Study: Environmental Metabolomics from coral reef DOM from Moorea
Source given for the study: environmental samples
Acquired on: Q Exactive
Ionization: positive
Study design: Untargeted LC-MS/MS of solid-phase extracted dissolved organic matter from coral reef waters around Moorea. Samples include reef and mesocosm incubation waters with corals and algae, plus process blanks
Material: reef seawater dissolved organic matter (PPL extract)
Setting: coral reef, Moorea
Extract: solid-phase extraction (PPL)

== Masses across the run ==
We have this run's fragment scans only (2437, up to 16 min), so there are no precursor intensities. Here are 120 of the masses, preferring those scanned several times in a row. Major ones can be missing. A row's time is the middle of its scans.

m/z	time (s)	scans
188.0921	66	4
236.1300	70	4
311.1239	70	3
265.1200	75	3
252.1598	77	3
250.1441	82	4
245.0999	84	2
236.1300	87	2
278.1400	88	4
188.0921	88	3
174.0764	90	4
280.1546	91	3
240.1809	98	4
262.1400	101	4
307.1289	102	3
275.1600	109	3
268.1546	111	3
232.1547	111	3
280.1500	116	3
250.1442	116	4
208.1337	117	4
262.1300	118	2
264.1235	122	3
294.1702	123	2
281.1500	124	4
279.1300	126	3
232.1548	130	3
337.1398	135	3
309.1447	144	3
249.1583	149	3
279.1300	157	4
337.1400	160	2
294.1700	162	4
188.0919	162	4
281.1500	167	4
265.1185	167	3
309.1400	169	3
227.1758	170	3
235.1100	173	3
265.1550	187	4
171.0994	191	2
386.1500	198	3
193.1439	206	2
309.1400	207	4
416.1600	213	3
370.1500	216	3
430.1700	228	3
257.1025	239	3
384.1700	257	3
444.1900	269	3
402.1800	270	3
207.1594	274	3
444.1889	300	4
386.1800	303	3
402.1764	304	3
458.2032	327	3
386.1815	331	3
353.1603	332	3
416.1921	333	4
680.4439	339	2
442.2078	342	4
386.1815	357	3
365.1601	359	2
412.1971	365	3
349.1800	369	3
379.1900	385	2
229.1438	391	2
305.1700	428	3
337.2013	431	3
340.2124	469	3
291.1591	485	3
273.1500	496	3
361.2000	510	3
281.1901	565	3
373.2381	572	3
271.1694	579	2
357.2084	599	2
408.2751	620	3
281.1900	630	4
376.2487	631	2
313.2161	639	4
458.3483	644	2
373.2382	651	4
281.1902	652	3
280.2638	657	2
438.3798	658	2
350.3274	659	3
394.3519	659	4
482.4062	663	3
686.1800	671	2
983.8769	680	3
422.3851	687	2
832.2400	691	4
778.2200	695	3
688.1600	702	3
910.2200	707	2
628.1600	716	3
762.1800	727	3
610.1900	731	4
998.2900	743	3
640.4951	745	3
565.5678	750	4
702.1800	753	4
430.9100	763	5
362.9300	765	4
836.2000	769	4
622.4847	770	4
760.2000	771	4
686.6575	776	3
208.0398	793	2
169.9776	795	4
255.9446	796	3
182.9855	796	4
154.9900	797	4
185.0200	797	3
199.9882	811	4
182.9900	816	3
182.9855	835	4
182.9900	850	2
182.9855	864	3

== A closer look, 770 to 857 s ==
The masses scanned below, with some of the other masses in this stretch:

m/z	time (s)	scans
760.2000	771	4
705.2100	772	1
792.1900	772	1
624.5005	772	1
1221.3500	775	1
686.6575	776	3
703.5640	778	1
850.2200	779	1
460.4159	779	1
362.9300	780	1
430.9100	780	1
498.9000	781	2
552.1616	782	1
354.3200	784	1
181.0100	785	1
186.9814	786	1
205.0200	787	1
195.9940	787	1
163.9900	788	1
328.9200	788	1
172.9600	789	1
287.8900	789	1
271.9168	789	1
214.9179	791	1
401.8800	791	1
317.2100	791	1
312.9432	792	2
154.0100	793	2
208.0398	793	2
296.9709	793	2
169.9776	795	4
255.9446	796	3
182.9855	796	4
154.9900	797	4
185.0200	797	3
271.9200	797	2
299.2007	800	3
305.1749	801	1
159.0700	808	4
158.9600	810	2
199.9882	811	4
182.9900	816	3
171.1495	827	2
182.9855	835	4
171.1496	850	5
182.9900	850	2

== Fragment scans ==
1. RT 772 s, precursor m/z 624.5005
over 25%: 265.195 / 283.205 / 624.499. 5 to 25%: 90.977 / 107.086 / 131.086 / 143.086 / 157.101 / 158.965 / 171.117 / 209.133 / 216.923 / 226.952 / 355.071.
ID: Small ions: 171.117 C13H15+, 157.101 C12H13+, 143.086 C11H11+, 131.086 C10H11+, 107.086 C8H11+. Formula: undetermined. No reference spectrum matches.

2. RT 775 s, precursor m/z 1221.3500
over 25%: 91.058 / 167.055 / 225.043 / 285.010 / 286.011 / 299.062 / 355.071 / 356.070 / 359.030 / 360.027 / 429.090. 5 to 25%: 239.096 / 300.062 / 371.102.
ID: Likely siloxane background ion.

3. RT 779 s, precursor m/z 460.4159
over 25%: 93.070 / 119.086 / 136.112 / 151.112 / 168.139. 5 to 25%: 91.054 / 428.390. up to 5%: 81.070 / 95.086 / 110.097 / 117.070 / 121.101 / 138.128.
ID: Ion formula C30H54NO2+; adduct and structure open.
Peaks:
- 428.390: C29H50NO+ (CH4O lost)
- 168.139: C10H18NO+
- 151.112: C10H15O+
- 138.128: C9H16N+
- 136.112: C9H14N+
- 121.101: C9H13+
- 119.086: C9H11+
- 117.070: C9H9+
- 110.097: C7H12N+
- 95.086: C7H11+
- 93.070: C7H9+
- 91.054: C7H7+
- 81.070: C6H9+

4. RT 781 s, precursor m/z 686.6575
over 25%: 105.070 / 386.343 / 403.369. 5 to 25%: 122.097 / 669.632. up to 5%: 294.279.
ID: Likely formula C44H80N2O2 ([M+NH4]+, ion C44H84N3O2+).
Peaks:
- 669.632: C44H81N2O2+ (NH3 lost)
- 403.369: C26H47N2O+
- 386.343: C26H44NO+
- 122.097: C8H12N+
- 105.070: C8H9+
Structure candidates for C44H80N2O2 [M+NH4]+, most likely first:
- CCCCCCCCCCCCCCCCCC(=O)NCc1cccc(CNC(=O)CCCCCCCCCCCCCCCCC)c1 (48%)
- CCCCCCCCCCCCCCCCCC(=O)NCc1ccc(CNC(=O)CCCCCCCCCCCCCCCCC)cc1 (3%)
- something else (49%)

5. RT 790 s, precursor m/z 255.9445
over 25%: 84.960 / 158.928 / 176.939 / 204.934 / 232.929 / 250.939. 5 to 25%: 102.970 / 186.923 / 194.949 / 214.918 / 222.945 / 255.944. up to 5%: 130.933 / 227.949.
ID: Likely inorganic or metal-containing ion.

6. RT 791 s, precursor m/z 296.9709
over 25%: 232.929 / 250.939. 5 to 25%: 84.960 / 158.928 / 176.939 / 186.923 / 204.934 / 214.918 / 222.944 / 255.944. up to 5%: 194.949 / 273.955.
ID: Likely inorganic or metal-containing ion.

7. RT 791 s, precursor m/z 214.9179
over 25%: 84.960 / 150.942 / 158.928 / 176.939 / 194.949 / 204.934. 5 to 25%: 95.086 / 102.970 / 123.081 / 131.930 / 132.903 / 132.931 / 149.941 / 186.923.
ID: Likely inorganic or metal-containing ion.

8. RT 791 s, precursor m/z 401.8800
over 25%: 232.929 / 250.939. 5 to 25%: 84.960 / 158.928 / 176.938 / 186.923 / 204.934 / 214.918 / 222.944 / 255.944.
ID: Likely inorganic or metal-containing ion.

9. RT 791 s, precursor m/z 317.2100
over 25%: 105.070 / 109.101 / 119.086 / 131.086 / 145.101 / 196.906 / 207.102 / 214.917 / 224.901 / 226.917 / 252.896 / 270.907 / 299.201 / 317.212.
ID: Tentative composition C20H29O3+.
Peaks:
- 317.212: C20H29O3+ precursor
- 299.201: C20H27O2+ (H2O lost)
- 207.102: C12H15O3+ (C8H14 lost)
- 131.086: C10H11+ (C10H18O3 lost)
- 119.086: C9H11+ (C11H18O3 lost)
- 109.101: C8H13+
- 105.070: C8H9+

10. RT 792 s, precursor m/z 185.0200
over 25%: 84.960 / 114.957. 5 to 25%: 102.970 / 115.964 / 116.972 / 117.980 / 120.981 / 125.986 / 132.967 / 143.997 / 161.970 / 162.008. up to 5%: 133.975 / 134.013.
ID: Likely inorganic or metal-containing ion.

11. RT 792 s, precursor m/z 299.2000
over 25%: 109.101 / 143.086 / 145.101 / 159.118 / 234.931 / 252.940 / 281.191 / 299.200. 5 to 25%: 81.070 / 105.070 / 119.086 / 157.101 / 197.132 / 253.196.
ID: Ion formula C20H27O2+; adduct and structure open.
Peaks:
- 299.200: C20H27O2+ precursor
- 281.191: C20H25O+ (H2O lost)
- 253.196: C19H25+ (CH2O2 lost)
- 197.132: C15H17+ (C5H10O2 lost)
- 159.118: C12H15+ (C8H12O2 lost)
- 157.101: C12H13+ (C8H14O2 lost)
- 143.086: C11H11+ (C9H16O2 lost)
- 119.086: C9H11+ (C11H16O2 lost)
- 109.101: C8H13+ (C12H14O2 lost)
- 105.070: C8H9+ (C12H18O2 lost)
- 81.070: C6H9+

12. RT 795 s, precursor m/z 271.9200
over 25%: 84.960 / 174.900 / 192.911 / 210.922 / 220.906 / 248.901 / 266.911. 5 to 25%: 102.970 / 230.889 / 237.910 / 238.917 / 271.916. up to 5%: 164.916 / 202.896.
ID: Likely inorganic or metal-containing ion.

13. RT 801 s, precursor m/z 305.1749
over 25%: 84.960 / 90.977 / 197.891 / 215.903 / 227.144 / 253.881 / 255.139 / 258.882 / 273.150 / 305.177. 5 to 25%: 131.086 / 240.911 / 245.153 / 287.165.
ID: Tentative composition C18H25O4+. Some main peaks are unassigned, so the spectrum may be mixed.

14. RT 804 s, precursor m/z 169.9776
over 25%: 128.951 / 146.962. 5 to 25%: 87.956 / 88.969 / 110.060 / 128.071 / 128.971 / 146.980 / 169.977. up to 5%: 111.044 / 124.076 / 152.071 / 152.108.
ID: Likely inorganic or metal-containing ion.

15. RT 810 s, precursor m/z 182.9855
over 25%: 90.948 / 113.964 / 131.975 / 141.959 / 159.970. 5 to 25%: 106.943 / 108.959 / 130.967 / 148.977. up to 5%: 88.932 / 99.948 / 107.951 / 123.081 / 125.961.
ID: Likely inorganic or metal-containing ion.

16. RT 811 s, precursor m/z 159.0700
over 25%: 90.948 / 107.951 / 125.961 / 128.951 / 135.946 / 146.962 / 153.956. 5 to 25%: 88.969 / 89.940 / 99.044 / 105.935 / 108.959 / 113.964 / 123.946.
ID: Likely inorganic or metal-containing ion. This scan alone may not settle the call.

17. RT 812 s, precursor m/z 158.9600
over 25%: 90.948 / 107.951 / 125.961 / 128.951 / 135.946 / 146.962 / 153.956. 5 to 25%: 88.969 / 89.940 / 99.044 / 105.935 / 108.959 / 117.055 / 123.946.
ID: Likely inorganic or metal-containing ion.

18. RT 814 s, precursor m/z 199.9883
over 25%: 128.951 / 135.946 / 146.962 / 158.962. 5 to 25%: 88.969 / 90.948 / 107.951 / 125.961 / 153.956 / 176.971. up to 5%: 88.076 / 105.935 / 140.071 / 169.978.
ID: Likely inorganic or metal-containing ion.

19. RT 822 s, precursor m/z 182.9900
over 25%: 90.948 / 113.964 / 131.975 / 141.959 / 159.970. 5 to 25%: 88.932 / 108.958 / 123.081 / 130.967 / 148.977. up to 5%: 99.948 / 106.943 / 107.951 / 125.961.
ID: Likely inorganic or metal-containing ion.

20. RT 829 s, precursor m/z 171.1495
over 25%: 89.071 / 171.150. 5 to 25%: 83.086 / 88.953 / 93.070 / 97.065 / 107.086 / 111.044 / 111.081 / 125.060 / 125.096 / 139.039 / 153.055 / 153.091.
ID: Likely formula C9H18N2O ([M+H]+, ion C9H19N2O+).
Peaks:
- 171.150: C9H19N2O+ precursor
- 125.096: C8H13O+ (CH6N2 lost)
- 111.081: C7H11O+ (C2H8N2 lost)
- 107.086: C8H11+
- 97.065: C6H9O+ (C3H10N2 lost)
- 93.070: C7H9+
- 89.071: C3H9N2O+ (C6H10 lost)
- 83.086: C6H11+ (C3H8N2O lost)

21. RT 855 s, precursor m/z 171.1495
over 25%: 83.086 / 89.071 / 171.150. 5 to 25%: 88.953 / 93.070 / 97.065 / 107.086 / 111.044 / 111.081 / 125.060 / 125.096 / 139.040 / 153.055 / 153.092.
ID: Likely formula C9H18N2O ([M+H]+, ion C9H19N2O+).
Peaks:
- 171.150: C9H19N2O+ precursor
- 125.096: C8H13O+ (CH6N2 lost)
- 111.081: C7H11O+ (C2H8N2 lost)
- 107.086: C8H11+
- 97.065: C6H9O+ (C3H10N2 lost)
- 93.070: C7H9+
- 89.071: C3H9N2O+ (C6H10 lost)
- 83.086: C6H11+ (C3H8N2O lost)

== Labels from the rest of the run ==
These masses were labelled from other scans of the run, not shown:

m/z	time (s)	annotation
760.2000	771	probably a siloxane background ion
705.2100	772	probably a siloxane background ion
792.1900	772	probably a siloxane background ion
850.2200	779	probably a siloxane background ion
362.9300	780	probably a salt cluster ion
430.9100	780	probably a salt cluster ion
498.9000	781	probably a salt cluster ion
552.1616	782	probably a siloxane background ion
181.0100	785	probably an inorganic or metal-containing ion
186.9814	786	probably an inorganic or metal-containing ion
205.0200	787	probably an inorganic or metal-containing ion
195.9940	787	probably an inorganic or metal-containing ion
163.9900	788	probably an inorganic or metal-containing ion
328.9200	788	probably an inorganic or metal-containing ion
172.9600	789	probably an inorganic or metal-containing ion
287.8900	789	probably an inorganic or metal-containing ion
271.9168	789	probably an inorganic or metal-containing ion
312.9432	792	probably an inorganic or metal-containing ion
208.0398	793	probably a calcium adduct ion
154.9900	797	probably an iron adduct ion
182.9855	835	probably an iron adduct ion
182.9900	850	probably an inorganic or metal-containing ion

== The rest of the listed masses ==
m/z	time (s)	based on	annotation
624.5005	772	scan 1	no label
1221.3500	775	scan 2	probably a siloxane background ion
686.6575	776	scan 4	probably C44H80N2O2 [M+NH4]+
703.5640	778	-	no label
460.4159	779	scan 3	C30H54NO2+
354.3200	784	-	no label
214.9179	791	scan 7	probably an inorganic or metal-containing ion
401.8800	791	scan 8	probably an inorganic or metal-containing ion
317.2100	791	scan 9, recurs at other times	tentatively C20H29O3+ (perhaps background, or a peak's tail)
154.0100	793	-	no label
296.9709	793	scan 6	probably an inorganic or metal-containing ion
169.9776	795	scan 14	probably an inorganic or metal-containing ion
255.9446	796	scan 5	probably an inorganic or metal-containing ion
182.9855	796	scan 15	probably an inorganic or metal-containing ion
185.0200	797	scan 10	probably an inorganic or metal-containing ion
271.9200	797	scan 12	probably an inorganic or metal-containing ion
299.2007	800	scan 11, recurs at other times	C20H27O2+ (perhaps background, or a peak's tail)
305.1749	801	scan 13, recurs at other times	tentatively C18H25O4+ (the spectrum may be mixed) (perhaps background, or a peak's tail)
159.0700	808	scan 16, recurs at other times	probably an inorganic or metal-containing ion (perhaps background, or a peak's tail)
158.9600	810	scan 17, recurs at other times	probably an inorganic or metal-containing ion (perhaps background, or a peak's tail)
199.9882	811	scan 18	probably an inorganic or metal-containing ion
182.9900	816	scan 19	probably an inorganic or metal-containing ion
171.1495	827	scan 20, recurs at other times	probably C9H18N2O [M+H]+ (perhaps background, or a peak's tail)
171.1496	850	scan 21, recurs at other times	probably C9H18N2O [M+H]+ (perhaps background, or a peak's tail)